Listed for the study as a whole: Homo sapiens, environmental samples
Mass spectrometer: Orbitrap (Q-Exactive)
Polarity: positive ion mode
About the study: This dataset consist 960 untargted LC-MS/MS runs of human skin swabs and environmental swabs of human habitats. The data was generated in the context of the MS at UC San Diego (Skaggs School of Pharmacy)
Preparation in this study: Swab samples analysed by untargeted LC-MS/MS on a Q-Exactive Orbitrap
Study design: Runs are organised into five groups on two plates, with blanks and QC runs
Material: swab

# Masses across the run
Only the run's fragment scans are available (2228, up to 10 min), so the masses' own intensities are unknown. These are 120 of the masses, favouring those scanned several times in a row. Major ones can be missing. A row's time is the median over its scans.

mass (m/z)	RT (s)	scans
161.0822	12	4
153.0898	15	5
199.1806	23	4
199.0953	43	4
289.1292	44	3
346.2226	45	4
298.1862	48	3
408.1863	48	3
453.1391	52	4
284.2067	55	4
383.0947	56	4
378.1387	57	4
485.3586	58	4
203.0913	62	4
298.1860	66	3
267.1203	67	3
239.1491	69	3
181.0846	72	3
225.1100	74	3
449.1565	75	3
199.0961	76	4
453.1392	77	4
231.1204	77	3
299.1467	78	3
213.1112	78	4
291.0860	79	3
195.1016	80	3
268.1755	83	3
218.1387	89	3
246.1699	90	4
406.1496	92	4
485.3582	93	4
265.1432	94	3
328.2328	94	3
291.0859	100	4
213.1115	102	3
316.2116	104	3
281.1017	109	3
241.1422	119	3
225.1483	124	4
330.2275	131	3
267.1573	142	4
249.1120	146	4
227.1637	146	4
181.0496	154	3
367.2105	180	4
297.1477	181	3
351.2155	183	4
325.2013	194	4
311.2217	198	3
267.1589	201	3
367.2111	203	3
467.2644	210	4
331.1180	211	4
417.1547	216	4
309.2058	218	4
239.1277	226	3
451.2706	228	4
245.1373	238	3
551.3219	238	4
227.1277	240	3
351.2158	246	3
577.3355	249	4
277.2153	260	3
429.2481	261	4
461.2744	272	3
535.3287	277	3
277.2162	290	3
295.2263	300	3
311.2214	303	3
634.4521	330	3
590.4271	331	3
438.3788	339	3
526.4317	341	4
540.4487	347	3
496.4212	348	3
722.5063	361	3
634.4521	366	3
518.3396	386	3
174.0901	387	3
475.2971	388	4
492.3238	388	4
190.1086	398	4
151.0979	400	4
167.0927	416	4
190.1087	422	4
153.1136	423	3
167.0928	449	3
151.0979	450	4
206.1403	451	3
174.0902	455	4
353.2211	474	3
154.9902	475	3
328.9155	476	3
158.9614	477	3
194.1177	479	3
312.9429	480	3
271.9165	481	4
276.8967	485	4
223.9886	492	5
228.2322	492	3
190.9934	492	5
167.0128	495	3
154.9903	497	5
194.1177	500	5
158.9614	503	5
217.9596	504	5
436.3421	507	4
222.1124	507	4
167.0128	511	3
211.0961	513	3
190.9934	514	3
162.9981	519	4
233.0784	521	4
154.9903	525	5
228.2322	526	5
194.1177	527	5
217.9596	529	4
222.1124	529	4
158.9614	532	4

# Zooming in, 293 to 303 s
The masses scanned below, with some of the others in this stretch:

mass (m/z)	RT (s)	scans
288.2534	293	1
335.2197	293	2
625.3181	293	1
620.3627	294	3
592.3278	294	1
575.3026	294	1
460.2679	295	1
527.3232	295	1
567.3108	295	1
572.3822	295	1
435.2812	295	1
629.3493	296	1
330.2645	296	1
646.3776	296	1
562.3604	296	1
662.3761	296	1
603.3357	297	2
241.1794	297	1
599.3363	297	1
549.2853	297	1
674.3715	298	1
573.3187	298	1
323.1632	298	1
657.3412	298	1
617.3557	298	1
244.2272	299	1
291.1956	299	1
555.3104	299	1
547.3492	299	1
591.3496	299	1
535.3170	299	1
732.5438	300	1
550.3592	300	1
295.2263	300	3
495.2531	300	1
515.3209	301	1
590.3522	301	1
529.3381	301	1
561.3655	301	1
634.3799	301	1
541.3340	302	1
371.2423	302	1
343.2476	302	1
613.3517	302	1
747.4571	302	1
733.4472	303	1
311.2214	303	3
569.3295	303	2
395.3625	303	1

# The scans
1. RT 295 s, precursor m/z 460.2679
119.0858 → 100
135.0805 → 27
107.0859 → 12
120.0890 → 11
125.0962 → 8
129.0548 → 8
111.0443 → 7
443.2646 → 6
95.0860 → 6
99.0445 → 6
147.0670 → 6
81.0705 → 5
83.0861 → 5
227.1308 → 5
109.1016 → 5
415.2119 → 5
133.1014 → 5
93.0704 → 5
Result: Tentative composition C25H35N5NaO2+. A better scan would help confirm this. (p = 0.83).
Peak assignments: 81.0705 C6H9+; 83.0861 C6H11+; 93.0704 C7H9+; 95.0860 C7H11+; 99.0445 C5H7O2+; 107.0859 C8H11+; 109.1016 C8H13+; 111.0443 C6H7O2+; 119.0858 C9H11+; 133.1014 C10H13+; 147.0670 C7H7N4+; 415.2119 C23H28N4NaO2+ (C2H7N lost)

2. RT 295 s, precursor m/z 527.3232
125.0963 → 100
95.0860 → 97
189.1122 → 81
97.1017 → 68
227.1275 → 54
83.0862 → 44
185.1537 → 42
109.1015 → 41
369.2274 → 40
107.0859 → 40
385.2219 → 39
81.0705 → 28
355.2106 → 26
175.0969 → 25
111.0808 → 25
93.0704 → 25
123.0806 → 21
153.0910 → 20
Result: Fragments with one fitting formula: 111.0808 C7H11O+, 109.1015 C8H13+, 107.0859 C8H11+, 97.1017 C7H13+, 95.0860 C7H11+, 93.0704 C7H9+, 83.0862 C6H11+, 81.0705 C6H9+. Candidate ion formulas, none certain: C28H47O9+, score 0.37. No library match.

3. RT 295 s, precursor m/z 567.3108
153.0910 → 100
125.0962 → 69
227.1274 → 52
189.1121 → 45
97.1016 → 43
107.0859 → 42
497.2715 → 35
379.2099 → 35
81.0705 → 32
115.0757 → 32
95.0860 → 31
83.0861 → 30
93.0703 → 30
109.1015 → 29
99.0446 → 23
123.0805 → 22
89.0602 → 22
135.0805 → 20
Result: Tentative composition C28H48NaO10+. This ion alone may not settle the call. (p = 0.76).
Peak assignments: 81.0705 C6H9+; 83.0861 C6H11+; 89.0602 C4H9O2+; 93.0703 C7H9+; 95.0860 C7H11+; 97.1016 C7H13+; 99.0446 C5H7O2+; 107.0859 C8H11+; 109.1015 C8H13+; 115.0757 C6H11O2+; 153.0910 C9H13O2+; 189.1121 C9H17O4+; 227.1274 C12H19O4+; 379.2099 C19H32NaO6+ (C9H16O4 lost); 497.2715 C24H42NaO9+ (C4H6O lost)

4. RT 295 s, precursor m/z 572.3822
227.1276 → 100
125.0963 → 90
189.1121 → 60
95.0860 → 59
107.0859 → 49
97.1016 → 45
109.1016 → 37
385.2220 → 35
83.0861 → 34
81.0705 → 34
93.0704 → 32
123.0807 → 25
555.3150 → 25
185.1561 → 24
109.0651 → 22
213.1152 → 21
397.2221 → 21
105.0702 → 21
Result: Fragments with one fitting formula: 109.1016 C8H13+, 109.0651 C7H9O+, 107.0859 C8H11+, 105.0702 C8H9+, 97.1016 C7H13+, 95.0860 C7H11+, 93.0704 C7H9+, 83.0861 C6H11+, 81.0705 C6H9+. No confident formula. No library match.

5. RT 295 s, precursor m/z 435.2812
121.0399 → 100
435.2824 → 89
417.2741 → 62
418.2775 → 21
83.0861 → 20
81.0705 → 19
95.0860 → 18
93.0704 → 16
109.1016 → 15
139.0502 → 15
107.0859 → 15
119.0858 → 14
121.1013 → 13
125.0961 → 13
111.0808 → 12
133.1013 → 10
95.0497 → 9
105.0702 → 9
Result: Fragments with one fitting formula: 139.0502 C6H7N2O2+, 133.1013 C10H13+, 119.0858 C9H11+, 111.0808 C7H11O+, 109.1016 C8H13+, 107.0859 C8H11+, 105.0702 C8H9+, 95.0860 C7H11+, 95.0497 C6H7O+, 93.0704 C7H9+, 83.0861 C6H11+, 81.0705 C6H9+. No confident formula. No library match.

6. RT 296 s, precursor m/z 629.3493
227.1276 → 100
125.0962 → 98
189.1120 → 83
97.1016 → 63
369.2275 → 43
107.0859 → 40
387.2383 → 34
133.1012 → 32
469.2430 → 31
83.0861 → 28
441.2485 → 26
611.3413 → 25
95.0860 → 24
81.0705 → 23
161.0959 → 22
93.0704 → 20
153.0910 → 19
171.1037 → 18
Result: Tentative composition C32H53O12+. A better scan would help confirm this. (p = 0.57).
Peak assignments: 81.0705 C6H9+; 83.0861 C6H11+; 93.0704 C7H9+; 95.0860 C7H11+; 97.1016 C7H13+; 107.0859 C8H11+; 133.1012 C10H13+; 153.0910 C9H13O2+; 161.0959 C11H13O+; 189.1120 C9H17O4+; 227.1276 C12H19O4+; 369.2275 C20H33O6+; 387.2383 C20H35O7+; 441.2485 C23H37O8+ (C9H16O4 lost); 469.2430 C24H37O9+ (C8H16O3 lost); 611.3413 C32H51O11+ (H2O lost)

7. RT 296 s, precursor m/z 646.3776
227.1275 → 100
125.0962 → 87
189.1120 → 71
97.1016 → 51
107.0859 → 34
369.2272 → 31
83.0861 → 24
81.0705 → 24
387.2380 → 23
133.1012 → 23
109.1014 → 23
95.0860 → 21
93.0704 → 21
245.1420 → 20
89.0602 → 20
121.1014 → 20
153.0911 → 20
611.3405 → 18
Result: Tentative composition C32H56NO12+. This ion alone may not settle the call. (p = 0.61).
Peak assignments: 81.0705 C6H9+; 83.0861 C6H11+; 89.0602 C4H9O2+; 93.0704 C7H9+; 95.0860 C7H11+; 97.1016 C7H13+; 107.0859 C8H11+; 109.1014 C8H13+; 133.1012 C10H13+; 153.0911 C9H13O2+; 189.1120 C9H17O4+; 227.1275 C12H19O4+; 245.1420 C15H19NO2+•; 369.2272 C20H33O6+; 387.2380 C20H35O7+; 611.3405 C32H51O11+ (H2O + NH3 lost)

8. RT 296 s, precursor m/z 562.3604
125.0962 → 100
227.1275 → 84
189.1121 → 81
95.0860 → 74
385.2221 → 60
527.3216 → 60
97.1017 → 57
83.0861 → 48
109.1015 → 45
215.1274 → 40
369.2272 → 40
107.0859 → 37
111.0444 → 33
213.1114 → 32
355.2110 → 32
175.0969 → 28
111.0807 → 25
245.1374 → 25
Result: Tentative composition C28H52NO10+.
Peak assignments: 83.0861 C6H11+; 95.0860 C7H11+; 97.1017 C7H13+; 107.0859 C8H11+; 109.1015 C8H13+; 111.0444 C6H7O2+; 111.0807 C7H11O+; 175.0969 C8H15O4+; 189.1121 C9H17O4+; 213.1114 C11H17O4+; 215.1274 C11H19O4+; 227.1275 C12H19O4+; 245.1374 C12H21O5+; 355.2110 C19H31O6+; 369.2272 C20H33O6+ (C8H19NO4 lost); 385.2221 C20H33O7+ (C8H19NO3 lost); 527.3216 C28H47O9+ (H2O + NH3 lost)

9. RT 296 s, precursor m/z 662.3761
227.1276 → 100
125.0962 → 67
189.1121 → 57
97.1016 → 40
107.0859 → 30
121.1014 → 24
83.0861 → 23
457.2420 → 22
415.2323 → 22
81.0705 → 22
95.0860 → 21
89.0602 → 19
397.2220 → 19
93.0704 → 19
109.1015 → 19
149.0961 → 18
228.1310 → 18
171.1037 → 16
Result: Tentative composition C32H56NO13+. A better scan would help confirm this. (p = 0.63).
Peak assignments: 81.0705 C6H9+; 83.0861 C6H11+; 89.0602 C4H9O2+; 93.0704 C7H9+; 95.0860 C7H11+; 97.1016 C7H13+; 107.0859 C8H11+; 109.1015 C8H13+; 171.1037 C12H13N+•; 189.1121 C9H17O4+; 227.1276 C12H19O4+; 397.2220 C21H33O7+; 415.2323 C21H35O8+; 457.2420 C23H37O9+

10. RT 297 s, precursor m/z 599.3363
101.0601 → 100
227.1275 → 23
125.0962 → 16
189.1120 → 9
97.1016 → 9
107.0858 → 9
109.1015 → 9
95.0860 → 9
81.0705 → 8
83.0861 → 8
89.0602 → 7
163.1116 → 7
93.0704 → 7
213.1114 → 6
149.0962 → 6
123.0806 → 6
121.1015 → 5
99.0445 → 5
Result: Candidate ion formulas, none certain: C38H47O6+, score 0.74; C26H51N2O13+, score 0.12. If right, neutral C38H46O6, [M+H]+. Assuming C38H47O6+: fragments: 227.1275 C12H19O4+, 213.1114 C11H17O4+, 189.1120 C9H17O4+, 163.1116 C11H15O+, 109.1015 C8H13+, 107.0858 C8H11+, 101.0601 C5H9O2+, 99.0445 C5H7O2+, 97.1016 C7H13+, 95.0860 C7H11+, 93.0704 C7H9+, 83.0861 C6H11+, 81.0705 C6H9+. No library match.

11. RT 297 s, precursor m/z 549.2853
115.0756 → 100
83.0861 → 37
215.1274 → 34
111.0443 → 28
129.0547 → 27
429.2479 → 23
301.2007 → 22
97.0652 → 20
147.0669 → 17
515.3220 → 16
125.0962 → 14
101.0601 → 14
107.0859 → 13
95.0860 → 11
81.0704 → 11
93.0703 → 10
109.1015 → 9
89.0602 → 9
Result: Fragments with one fitting formula: 129.0547 C6H9O3+, 115.0756 C6H11O2+, 111.0443 C6H7O2+, 109.1015 C8H13+, 107.0859 C8H11+, 101.0601 C5H9O2+, 97.0652 C6H9O+, 95.0860 C7H11+, 93.0703 C7H9+, 89.0602 C4H9O2+, 83.0861 C6H11+, 81.0704 C6H9+. No confident formula. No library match.

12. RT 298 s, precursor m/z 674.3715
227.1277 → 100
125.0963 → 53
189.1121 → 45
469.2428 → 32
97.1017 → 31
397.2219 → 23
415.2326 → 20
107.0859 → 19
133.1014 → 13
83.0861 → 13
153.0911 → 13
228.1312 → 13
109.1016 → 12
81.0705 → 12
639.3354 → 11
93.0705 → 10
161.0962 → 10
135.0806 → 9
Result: Losses from the precursor: H2O + NH3 to 639.3354. Fragments with one fitting formula: 133.1014 C10H13+, 109.1016 C8H13+, 107.0859 C8H11+, 97.1017 C7H13+, 93.0705 C7H9+, 83.0861 C6H11+, 81.0705 C6H9+. Candidate ion formulas, none certain: C33H56NO13+, score 0.13; C31H57NNaO13+, score 0.09. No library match.

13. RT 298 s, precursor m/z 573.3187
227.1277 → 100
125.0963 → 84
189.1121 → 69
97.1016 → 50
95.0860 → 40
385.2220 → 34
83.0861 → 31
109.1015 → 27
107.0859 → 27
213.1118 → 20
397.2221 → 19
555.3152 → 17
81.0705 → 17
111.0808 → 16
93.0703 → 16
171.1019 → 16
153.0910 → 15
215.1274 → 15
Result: Fragments with one fitting formula: 171.1019 C9H15O3+, 111.0808 C7H11O+, 109.1015 C8H13+, 107.0859 C8H11+, 97.1016 C7H13+, 95.0860 C7H11+, 93.0703 C7H9+, 83.0861 C6H11+, 81.0705 C6H9+. Candidate ion formulas, none certain: C29H50O9P+, score 0.36. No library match.

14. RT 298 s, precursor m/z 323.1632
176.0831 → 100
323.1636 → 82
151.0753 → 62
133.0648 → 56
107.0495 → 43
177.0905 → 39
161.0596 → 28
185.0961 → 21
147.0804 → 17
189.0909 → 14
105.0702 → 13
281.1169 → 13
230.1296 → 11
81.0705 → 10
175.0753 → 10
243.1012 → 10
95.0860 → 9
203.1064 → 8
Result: Losses from the precursor: C3H6 to 281.1169. Candidate ion formulas, none certain: C21H23O3+, score 0.85. Assuming C21H23O3+: assigned product ions: 281.1169 C18H17O3+, 243.1012 C15H15O3+, 203.1064 C13H15O2+, 189.0909 C12H13O2+, 185.0961 C13H13O+, 177.0905 C11H13O2+, 175.0753 C11H11O2+, 161.0596 C10H9O2+, 151.0753 C9H11O2+, 147.0804 C10H11O+, 133.0648 C9H9O+, 107.0495 C7H7O+, 105.0702 C8H9+, 95.0860 C7H11+, 81.0705 C6H9+. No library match.

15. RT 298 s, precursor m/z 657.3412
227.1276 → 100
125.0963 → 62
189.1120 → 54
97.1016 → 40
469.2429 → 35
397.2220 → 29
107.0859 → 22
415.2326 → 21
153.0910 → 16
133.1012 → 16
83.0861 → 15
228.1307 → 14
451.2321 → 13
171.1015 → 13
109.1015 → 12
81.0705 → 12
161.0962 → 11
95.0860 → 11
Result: Fragments with one fitting formula: 133.1012 C10H13+, 109.1015 C8H13+, 107.0859 C8H11+, 97.1016 C7H13+, 95.0860 C7H11+, 83.0861 C6H11+, 81.0705 C6H9+. Candidate ion formulas, none certain: C32H53N2O10S+, score 0.11. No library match.

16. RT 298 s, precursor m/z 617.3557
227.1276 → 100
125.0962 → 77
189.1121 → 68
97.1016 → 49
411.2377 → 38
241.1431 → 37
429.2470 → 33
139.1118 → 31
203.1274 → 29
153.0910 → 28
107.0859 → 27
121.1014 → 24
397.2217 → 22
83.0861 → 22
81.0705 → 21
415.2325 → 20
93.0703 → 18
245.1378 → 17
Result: Tentative composition C31H53O12+. This ion alone may not settle the call. (p = 0.63).
Peak assignments: 81.0705 C6H9+; 83.0861 C6H11+; 93.0703 C7H9+; 97.1016 C7H13+; 107.0859 C8H11+; 139.1118 C9H15O+; 153.0910 C9H13O2+; 189.1121 C9H17O4+; 203.1274 C10H19O4+; 227.1276 C12H19O4+; 241.1431 C13H21O4+; 245.1378 C12H21O5+; 397.2217 C21H33O7+; 411.2377 C22H35O7+; 415.2325 C21H35O8+; 429.2470 C22H37O8+ (C9H16O4 lost)

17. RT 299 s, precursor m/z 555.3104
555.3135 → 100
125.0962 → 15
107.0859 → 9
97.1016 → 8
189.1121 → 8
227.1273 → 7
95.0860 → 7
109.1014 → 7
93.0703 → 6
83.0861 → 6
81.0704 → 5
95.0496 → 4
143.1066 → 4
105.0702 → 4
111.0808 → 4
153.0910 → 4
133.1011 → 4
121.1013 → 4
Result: C27H48NaO10+; most likely C27H48O10 as [M+Na]+. No structure assigned. This ion alone may not settle the call. (p = 0.79).
Peak assignments: 81.0704 C6H9+; 83.0861 C6H11+; 93.0703 C7H9+; 95.0496 C6H7O+; 95.0860 C7H11+; 97.1016 C7H13+; 105.0702 C8H9+; 107.0859 C8H11+; 109.1014 C8H13+; 111.0808 C7H11O+; 133.1011 C10H13+; 143.1066 C8H15O2+; 153.0910 C9H13O2+; 189.1121 C9H17O4+; 227.1273 C12H19O4+; 555.3135 precursor

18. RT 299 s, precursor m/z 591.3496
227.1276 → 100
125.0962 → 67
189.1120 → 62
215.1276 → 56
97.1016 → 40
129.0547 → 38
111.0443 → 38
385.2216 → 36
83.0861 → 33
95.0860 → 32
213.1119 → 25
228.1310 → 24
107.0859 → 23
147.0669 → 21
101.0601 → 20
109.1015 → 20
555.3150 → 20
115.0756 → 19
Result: C26H56O12P+; most likely C26H55O12P as [M+H]+. No structure assigned. A better scan would help confirm this. (p = 0.74).
Candidates for C26H55O12P [M+H]+, with the chance of each: 0.13 CCCCCCCCCCOCCOCCOCCOCCOCCOCCOCCOCCOP(=O)(O)O (in silico); 0.87 none of these
Peak assignments: 83.0861 C6H11+; 95.0860 C7H11+; 97.1016 C7H13+; 101.0601 C5H9O2+; 107.0859 C8H11+; 109.1015 C8H13+; 111.0443 C6H7O2+; 115.0756 C6H11O2+; 129.0547 C6H9O3+; 189.1120 C9H17O4+; 213.1119 C11H17O4+; 215.1276 C11H19O4+; 227.1276 C12H19O4+

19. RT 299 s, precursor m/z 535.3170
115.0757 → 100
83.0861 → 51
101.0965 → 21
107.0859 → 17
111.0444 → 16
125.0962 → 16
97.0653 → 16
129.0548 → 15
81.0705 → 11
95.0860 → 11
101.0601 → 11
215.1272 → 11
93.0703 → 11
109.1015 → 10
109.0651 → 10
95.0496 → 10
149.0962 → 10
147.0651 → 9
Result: Fragments with one fitting formula: 129.0548 C6H9O3+, 115.0757 C6H11O2+, 111.0444 C6H7O2+, 109.1015 C8H13+, 109.0651 C7H9O+, 107.0859 C8H11+, 101.0965 C6H13O+, 101.0601 C5H9O2+, 97.0653 C6H9O+, 95.0860 C7H11+, 95.0496 C6H7O+, 93.0703 C7H9+, 83.0861 C6H11+, 81.0705 C6H9+. Candidate ion formulas, none certain: C32H43N2O5+, score 0.49; C30H48O6P+, score 0.41. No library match.

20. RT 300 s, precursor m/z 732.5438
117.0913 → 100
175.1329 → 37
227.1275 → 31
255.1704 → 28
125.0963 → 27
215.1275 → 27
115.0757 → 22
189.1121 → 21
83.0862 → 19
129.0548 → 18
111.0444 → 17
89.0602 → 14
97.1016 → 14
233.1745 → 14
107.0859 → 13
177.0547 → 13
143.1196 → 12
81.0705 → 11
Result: [M+NH4]+ of C36H74O13; best candidate, uncertain: PPG (12), CC(O)COC(C)COC(C)COC(C)COC(C)COC(C)COC(C)COC(C)COC(C)COC(C)COC(C)COC(C)CO. (p = 0.65). Class: Organooxygen compounds.
Candidates for C36H74O13 [M+NH4]+, with the chance of each: 0.65 PPG (12), CC(O)COC(C)COC(C)COC(C)COC(C)COC(C)COC(C)COC(C)COC(C)COC(C)COC(C)COC(C)CO; 0.05 OCCCOCCCOCCCOCCCOCCCOCCCOCCCOCCCOCCCOCCCOCCCOCCCO; 0.30 none of these
Peak assignments: 81.0705 C6H9+; 83.0862 C6H11+; 89.0602 C4H9O2+; 97.1016 C7H13+; 107.0859 C8H11+; 111.0444 C6H7O2+; 115.0757 C6H11O2+; 117.0913 C6H13O2+; 129.0548 C6H9O3+; 175.1329 C9H19O3+; 177.0547 C10H9O3+; 189.1121 C9H17O4+; 215.1275 C11H19O4+; 227.1275 C12H19O4+; 233.1745 C12H25O4+

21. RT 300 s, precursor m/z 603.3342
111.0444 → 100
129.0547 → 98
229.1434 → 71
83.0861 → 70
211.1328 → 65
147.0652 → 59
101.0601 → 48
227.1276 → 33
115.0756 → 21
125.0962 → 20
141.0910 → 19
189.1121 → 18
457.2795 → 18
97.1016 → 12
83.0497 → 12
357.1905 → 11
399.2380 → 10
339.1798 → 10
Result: Tentative composition C30H51O12+.
Peak assignments: 83.0497 C5H7O+; 83.0861 C6H11+; 97.1016 C7H13+; 101.0601 C5H9O2+; 111.0444 C6H7O2+; 115.0756 C6H11O2+; 129.0547 C6H9O3+; 141.0910 C8H13O2+; 147.0652 C6H11O4+; 189.1121 C9H17O4+; 211.1328 C12H19O3+; 227.1276 C12H19O4+; 229.1434 C12H21O4+; 339.1798 C18H27O6+; 357.1905 C18H29O7+; 399.2380 C21H35O7+; 457.2795 C24H41O8+ (C6H10O4 lost)

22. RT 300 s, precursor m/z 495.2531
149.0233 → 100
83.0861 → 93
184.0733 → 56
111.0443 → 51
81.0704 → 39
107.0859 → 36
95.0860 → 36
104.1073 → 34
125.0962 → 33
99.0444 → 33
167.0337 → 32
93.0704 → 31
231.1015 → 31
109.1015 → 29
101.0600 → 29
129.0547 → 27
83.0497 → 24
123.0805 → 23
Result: Fragments with one fitting formula: 129.0547 C6H9O3+, 111.0443 C6H7O2+, 109.1015 C8H13+, 107.0859 C8H11+, 104.1073 C5H14NO+, 101.0600 C5H9O2+, 99.0444 C5H7O2+, 95.0860 C7H11+, 93.0704 C7H9+, 83.0861 C6H11+, 83.0497 C5H7O+, 81.0704 C6H9+. Possible markers: 104.1073 (choline). No confident formula. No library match.

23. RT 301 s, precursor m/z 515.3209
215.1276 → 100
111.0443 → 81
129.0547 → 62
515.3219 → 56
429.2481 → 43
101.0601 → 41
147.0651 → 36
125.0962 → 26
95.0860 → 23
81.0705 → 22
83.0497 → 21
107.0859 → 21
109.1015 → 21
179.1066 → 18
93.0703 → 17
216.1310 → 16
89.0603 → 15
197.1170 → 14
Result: C27H47O9+; most likely C27H46O9 as [M+H]+. No structure assigned. A better scan would help confirm this. (p = 0.72).
Peak assignments: 81.0705 C6H9+; 83.0497 C5H7O+; 89.0603 C4H9O2+; 93.0703 C7H9+; 95.0860 C7H11+; 101.0601 C5H9O2+; 107.0859 C8H11+; 109.1015 C8H13+; 111.0443 C6H7O2+; 129.0547 C6H9O3+; 147.0651 C6H11O4+; 179.1066 C11H15O2+; 197.1170 C11H17O3+; 215.1276 C11H19O4+; 429.2481 C22H37O8+ (C5H10O lost); 515.3219 precursor

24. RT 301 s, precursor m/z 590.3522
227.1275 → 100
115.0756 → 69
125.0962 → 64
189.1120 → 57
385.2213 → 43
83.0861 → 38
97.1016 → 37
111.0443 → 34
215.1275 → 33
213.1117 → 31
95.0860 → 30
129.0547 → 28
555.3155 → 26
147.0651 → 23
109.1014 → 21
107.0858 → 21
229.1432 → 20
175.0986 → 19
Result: Tentative composition C29H52NO11+.
Peak assignments: 83.0861 C6H11+; 95.0860 C7H11+; 97.1016 C7H13+; 107.0858 C8H11+; 109.1014 C8H13+; 111.0443 C6H7O2+; 115.0756 C6H11O2+; 129.0547 C6H9O3+; 147.0651 C6H11O4+; 175.0986 C11H13NO+•; 189.1120 C9H17O4+; 213.1117 C11H17O4+; 215.1275 C11H19O4+; 227.1275 C12H19O4+; 229.1432 C12H21O4+; 385.2213 C20H33O7+; 555.3155 C29H47O10+ (H2O + NH3 lost)

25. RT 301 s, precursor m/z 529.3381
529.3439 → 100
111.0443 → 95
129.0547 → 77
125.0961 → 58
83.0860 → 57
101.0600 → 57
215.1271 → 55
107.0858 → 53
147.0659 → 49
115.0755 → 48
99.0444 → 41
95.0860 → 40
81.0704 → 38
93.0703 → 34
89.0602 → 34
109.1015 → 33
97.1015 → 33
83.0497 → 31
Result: Fragments with one fitting formula: 129.0547 C6H9O3+, 115.0755 C6H11O2+, 111.0443 C6H7O2+, 109.1015 C8H13+, 107.0858 C8H11+, 101.0600 C5H9O2+, 99.0444 C5H7O2+, 97.1015 C7H13+, 95.0860 C7H11+, 93.0703 C7H9+, 89.0602 C4H9O2+, 83.0860 C6H11+, 83.0497 C5H7O+, 81.0704 C6H9+. Possible markers: 89.0602 (polyethylene glycol unit). Candidate ion formulas, none certain: C28H49O9+, score 0.47. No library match.

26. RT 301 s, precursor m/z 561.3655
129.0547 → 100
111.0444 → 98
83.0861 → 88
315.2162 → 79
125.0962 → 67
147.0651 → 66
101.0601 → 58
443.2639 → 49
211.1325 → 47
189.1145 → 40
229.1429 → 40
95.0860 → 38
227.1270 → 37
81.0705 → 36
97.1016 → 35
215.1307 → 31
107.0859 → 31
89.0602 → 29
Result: Fragments with one fitting formula: 129.0547 C6H9O3+, 111.0444 C6H7O2+, 107.0859 C8H11+, 101.0601 C5H9O2+, 97.1016 C7H13+, 95.0860 C7H11+, 89.0602 C4H9O2+, 83.0861 C6H11+, 81.0705 C6H9+. Possible markers: 89.0602 (polyethylene glycol unit). Candidate ion formulas, none certain: C28H54N2O7P+, score 0.14; C29H53O10+, score 0.13. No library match.

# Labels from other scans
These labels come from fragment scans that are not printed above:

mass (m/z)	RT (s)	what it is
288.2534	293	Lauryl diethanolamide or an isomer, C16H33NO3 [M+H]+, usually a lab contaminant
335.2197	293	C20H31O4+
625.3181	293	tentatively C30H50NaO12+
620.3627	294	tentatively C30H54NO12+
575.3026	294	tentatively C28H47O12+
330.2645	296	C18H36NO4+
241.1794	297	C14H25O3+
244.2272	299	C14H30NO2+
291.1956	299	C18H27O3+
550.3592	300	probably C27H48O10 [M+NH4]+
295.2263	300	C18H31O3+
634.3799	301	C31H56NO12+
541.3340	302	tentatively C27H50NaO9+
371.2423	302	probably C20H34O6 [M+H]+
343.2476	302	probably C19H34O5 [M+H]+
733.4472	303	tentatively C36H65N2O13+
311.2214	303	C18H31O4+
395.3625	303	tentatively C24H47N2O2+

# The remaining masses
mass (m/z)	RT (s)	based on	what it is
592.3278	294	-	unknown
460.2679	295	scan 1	tentatively C25H35N5NaO2+
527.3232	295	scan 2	unknown
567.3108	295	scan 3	tentatively C28H48NaO10+
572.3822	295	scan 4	unknown
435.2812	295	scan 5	unknown
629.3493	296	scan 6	tentatively C32H53O12+
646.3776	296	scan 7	tentatively C32H56NO12+
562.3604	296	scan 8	tentatively C28H52NO10+
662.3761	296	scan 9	tentatively C32H56NO13+
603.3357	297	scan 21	tentatively C30H51O12+
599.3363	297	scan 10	unknown
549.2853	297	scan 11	unknown
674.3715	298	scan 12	unknown
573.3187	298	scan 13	unknown
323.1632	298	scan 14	unknown
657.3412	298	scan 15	unknown
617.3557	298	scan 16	tentatively C31H53O12+
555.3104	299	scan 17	probably C27H48O10 [M+Na]+
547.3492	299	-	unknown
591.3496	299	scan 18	probably C26H55O12P [M+H]+
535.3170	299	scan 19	unknown
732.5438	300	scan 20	tentatively PPG (12), C36H74O13 [M+NH4]+, usually a lab contaminant
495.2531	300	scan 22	unknown
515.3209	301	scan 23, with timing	probably [M+H-H2O]+ of the molecule that gives 550.3592 (C27H48O10)
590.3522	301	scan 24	tentatively C29H52NO11+
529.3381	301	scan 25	unknown
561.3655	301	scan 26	unknown
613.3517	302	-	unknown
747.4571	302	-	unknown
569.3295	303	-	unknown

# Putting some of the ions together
- At 300 s, 2 masses probably come from one molecule, C27H48O10: 550.3592 [M+NH4]+ and 515.3209 [M+H-H2O]+.